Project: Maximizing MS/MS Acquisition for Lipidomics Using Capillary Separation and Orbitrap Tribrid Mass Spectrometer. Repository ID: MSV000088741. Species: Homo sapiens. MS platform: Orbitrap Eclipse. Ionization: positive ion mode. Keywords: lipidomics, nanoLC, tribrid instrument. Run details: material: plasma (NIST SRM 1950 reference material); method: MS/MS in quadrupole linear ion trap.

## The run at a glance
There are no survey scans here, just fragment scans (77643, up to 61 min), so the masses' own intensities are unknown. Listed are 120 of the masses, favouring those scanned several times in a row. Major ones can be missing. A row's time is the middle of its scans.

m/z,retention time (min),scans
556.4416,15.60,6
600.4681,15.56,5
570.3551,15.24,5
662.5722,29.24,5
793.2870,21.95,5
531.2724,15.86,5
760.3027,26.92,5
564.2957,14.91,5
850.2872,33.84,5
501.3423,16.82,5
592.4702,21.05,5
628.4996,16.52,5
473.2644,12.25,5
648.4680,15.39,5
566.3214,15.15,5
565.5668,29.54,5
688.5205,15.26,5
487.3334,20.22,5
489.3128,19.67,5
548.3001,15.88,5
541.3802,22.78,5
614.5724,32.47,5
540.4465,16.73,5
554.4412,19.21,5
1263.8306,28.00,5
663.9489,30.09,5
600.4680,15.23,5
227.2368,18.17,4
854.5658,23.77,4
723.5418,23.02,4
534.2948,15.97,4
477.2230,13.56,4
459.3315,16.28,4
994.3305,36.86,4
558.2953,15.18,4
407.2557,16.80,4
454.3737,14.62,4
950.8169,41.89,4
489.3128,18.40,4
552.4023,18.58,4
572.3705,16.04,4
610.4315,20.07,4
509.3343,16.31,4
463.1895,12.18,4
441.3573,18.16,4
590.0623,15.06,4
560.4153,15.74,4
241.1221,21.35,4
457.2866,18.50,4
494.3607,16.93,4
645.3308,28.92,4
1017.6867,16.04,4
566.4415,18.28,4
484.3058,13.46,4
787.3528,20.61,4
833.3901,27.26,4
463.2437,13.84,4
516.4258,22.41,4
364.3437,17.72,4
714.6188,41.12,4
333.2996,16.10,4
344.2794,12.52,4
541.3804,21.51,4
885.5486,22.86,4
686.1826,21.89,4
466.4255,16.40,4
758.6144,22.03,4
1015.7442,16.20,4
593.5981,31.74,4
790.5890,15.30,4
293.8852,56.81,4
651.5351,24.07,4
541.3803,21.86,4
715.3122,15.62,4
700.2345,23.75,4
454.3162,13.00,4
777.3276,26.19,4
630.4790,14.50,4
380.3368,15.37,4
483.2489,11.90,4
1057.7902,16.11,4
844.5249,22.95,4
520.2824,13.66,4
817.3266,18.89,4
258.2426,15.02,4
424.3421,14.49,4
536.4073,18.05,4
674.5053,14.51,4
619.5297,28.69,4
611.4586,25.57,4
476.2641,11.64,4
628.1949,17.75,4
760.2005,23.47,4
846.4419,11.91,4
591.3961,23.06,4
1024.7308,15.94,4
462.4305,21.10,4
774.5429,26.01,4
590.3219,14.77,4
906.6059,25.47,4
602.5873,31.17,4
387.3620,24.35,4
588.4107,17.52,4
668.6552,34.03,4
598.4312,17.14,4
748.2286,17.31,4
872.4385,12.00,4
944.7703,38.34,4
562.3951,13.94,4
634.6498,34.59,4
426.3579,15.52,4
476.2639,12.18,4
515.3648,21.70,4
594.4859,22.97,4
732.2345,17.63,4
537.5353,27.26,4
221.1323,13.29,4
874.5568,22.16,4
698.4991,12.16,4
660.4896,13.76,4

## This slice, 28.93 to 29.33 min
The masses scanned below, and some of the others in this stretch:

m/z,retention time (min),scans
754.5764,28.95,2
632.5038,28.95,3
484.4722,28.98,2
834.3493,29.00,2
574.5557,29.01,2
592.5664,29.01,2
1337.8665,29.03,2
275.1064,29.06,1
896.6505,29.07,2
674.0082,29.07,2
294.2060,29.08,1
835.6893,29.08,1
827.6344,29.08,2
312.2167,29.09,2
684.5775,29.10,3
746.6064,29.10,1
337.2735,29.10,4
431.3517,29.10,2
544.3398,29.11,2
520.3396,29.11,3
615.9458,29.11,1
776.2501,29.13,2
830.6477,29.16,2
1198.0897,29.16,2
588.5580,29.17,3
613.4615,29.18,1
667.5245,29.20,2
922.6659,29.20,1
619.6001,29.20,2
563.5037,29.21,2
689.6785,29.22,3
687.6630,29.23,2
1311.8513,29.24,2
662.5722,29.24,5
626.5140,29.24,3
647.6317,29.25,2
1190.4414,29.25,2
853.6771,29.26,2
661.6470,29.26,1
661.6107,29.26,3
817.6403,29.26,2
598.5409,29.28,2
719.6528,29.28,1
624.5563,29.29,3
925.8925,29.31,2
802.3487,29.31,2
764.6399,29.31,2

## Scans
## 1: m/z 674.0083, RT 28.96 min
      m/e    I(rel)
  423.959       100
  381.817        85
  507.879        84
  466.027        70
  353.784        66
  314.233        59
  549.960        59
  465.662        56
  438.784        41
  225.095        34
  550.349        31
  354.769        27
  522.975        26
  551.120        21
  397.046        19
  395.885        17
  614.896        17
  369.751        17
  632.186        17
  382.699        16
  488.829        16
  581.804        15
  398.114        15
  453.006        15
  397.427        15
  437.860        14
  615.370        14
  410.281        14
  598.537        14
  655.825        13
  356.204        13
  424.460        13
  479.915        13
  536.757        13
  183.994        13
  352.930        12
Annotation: Likely inorganic or metal-containing ion. (p = 0.65)

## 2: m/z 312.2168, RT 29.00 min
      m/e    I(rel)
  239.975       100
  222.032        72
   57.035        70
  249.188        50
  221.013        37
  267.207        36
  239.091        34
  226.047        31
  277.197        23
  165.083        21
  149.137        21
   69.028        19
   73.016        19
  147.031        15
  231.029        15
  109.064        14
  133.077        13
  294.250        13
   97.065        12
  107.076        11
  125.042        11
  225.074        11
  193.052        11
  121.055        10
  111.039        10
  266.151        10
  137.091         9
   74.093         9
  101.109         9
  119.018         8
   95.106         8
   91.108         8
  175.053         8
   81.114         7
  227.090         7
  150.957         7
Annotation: Best ion formula, uncertain: C17H30NO4+. Much of the strong signal is not assigned to this ion.

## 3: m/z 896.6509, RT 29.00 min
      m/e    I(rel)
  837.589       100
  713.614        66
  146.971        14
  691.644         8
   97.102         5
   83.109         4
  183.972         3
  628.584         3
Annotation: Best ion formula, uncertain: C52H92NNaO7P+. This scan alone may not settle the call. Much of the strong signal is not assigned to this ion.

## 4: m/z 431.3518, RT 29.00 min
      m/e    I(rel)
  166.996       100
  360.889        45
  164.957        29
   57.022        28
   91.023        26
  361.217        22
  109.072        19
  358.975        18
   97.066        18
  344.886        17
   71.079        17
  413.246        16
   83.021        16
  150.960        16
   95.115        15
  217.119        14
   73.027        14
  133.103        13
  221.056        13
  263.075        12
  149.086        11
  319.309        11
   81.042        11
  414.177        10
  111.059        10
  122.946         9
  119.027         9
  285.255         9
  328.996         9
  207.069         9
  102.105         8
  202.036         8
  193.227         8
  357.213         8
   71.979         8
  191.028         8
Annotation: Best ion formula, uncertain: C28H47O3+. This scan alone may not settle the call. Much of the strong signal is not assigned to this ion.

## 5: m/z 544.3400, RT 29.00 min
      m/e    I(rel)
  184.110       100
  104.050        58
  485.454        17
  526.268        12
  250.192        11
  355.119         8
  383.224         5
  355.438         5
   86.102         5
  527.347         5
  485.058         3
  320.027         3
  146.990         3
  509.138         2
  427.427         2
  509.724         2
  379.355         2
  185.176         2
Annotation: Best ion formula, uncertain: C28H51NO7P+. (p = 0.57).
Peak formulas, by exact mass:
- 104.050 C7H6N+
- 184.110 C6H19NO3P+

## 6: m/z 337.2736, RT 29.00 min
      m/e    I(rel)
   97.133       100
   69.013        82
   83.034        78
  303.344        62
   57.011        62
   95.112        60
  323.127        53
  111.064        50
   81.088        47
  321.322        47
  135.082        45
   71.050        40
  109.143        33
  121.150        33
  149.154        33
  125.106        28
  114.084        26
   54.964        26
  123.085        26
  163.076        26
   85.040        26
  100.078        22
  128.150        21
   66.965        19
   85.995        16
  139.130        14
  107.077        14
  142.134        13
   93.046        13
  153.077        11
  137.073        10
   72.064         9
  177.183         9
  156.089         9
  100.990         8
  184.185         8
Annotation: Best ion formula, uncertain: C21H37O3+. Much of the strong signal is not assigned to this ion.

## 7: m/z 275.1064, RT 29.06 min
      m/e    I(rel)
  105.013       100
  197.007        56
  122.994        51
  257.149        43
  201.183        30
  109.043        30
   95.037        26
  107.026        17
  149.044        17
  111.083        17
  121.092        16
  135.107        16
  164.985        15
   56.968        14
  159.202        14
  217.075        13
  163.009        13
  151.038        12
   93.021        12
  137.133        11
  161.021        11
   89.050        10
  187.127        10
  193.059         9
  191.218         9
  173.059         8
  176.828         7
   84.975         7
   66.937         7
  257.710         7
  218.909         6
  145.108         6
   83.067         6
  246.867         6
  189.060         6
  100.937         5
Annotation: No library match. No confident formula.

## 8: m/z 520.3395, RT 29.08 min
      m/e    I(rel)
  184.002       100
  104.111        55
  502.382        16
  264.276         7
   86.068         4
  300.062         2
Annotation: Best ion formula, uncertain: C26H51NO7P+.

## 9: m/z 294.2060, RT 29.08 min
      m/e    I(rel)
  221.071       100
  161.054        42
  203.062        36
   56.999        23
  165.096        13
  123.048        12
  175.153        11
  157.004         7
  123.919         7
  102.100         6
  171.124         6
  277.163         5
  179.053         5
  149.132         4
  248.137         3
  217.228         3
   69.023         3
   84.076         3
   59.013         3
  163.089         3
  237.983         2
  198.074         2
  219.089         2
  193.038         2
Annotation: Best ion formula, uncertain: C17H28NO3+. This scan alone may not settle the call. Much of the strong signal is not assigned to this ion.

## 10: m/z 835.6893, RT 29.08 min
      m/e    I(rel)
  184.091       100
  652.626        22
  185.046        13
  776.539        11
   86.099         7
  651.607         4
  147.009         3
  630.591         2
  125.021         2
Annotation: Best ion formula, uncertain: C46H96N2O8P+. Much of the strong signal is not assigned to this ion.

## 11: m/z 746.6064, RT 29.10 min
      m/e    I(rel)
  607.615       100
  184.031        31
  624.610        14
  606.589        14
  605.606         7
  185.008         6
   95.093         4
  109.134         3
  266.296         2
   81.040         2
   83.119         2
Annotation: Best ion formula, uncertain: C42H85NO7P+. (p = 0.68)

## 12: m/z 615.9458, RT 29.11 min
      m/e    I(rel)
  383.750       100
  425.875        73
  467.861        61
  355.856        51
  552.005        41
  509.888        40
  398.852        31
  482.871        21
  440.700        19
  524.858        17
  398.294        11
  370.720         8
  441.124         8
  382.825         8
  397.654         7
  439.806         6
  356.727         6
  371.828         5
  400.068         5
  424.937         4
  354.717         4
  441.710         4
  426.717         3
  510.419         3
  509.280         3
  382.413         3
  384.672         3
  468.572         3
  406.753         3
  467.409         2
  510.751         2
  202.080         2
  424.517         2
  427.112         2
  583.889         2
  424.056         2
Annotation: Likely inorganic or metal-containing ion. (p = 0.65)

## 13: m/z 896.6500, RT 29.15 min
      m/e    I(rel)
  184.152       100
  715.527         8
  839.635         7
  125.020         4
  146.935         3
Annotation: Best ion formula, uncertain: C52H92NNaO7P+. This scan alone may not settle the call. Much of the strong signal is not assigned to this ion.

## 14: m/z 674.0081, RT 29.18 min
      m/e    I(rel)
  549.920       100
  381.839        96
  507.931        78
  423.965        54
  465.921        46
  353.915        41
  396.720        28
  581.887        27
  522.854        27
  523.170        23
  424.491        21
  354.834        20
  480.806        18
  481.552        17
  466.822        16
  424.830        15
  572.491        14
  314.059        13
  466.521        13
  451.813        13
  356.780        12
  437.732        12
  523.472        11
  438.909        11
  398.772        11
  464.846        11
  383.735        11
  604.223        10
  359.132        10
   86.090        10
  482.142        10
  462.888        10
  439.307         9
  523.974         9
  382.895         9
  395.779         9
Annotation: Likely inorganic or metal-containing ion. (p = 0.65)

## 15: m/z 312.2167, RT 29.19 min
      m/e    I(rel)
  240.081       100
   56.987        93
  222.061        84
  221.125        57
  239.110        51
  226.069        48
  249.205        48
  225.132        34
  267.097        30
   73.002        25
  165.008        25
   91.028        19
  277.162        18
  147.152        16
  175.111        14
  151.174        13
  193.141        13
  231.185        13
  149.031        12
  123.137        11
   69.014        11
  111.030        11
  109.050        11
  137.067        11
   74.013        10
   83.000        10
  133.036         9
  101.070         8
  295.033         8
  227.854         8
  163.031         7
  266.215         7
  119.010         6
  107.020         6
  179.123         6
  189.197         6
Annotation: Best ion formula, uncertain: C17H30NO4+. Much of the strong signal is not assigned to this ion.

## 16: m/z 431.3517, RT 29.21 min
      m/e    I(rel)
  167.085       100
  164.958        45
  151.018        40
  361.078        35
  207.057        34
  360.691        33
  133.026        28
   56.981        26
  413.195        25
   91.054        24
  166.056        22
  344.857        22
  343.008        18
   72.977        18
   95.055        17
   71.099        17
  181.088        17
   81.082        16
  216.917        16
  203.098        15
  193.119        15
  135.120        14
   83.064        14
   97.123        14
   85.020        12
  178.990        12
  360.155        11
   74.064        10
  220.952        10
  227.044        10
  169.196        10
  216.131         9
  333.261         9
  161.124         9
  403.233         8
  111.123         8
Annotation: Best ion formula, uncertain: C28H47O3+. Much of the strong signal is not assigned to this ion.

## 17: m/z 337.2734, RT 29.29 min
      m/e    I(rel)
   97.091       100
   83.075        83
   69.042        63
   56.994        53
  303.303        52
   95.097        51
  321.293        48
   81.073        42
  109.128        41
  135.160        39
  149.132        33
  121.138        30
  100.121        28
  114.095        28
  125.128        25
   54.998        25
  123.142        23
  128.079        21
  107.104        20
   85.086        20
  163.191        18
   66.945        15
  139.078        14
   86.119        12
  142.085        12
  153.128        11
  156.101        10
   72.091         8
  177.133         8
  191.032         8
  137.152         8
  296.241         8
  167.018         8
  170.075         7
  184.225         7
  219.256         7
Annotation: Best ion formula, uncertain: C21H37O3+. Much of the strong signal is not assigned to this ion.

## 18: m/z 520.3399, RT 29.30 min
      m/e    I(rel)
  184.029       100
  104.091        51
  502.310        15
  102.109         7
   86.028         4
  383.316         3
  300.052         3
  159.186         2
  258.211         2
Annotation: Best ion formula, uncertain: C26H51NO7P+. This scan alone may not settle the call.

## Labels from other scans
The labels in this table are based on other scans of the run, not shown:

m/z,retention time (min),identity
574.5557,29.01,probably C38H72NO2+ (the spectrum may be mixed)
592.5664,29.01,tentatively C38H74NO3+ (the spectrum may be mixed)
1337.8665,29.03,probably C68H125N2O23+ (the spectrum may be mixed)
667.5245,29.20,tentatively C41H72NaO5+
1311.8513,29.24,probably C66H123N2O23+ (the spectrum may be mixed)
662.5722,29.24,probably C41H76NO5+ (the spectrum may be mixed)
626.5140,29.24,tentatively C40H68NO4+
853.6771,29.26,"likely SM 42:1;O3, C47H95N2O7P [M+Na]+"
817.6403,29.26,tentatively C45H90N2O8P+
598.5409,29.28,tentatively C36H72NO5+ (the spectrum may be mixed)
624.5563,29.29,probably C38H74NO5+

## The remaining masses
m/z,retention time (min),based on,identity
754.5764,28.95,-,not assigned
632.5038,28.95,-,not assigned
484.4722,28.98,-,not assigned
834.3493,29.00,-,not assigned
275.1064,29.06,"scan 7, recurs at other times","not assigned (perhaps background, or a peak's tail)"
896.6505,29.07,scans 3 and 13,tentatively C52H92NNaO7P+ (the spectrum may be mixed)
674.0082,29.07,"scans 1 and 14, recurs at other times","probably an inorganic or metal-containing ion (perhaps background, or a peak's tail)"
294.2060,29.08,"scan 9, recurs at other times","tentatively C17H28NO3+ (the spectrum may be mixed) (perhaps background, or a peak's tail)"
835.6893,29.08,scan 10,tentatively C46H96N2O8P+ (the spectrum may be mixed)
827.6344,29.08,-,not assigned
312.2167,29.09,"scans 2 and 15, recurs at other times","tentatively C17H30NO4+ (the spectrum may be mixed) (perhaps background, or a peak's tail)"
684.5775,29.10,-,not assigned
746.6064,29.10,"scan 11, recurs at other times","tentatively C42H85NO7P+ (perhaps background, or a peak's tail)"
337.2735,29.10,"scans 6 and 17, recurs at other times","tentatively C21H37O3+ (the spectrum may be mixed) (perhaps background, or a peak's tail)"
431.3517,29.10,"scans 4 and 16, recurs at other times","tentatively C28H47O3+ (the spectrum may be mixed) (perhaps background, or a peak's tail)"
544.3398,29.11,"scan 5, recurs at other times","tentatively C28H51NO7P+ (perhaps background, or a peak's tail)"
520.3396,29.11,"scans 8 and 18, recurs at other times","tentatively C26H51NO7P+ (perhaps background, or a peak's tail)"
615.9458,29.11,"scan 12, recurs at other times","probably an inorganic or metal-containing ion (perhaps background, or a peak's tail)"
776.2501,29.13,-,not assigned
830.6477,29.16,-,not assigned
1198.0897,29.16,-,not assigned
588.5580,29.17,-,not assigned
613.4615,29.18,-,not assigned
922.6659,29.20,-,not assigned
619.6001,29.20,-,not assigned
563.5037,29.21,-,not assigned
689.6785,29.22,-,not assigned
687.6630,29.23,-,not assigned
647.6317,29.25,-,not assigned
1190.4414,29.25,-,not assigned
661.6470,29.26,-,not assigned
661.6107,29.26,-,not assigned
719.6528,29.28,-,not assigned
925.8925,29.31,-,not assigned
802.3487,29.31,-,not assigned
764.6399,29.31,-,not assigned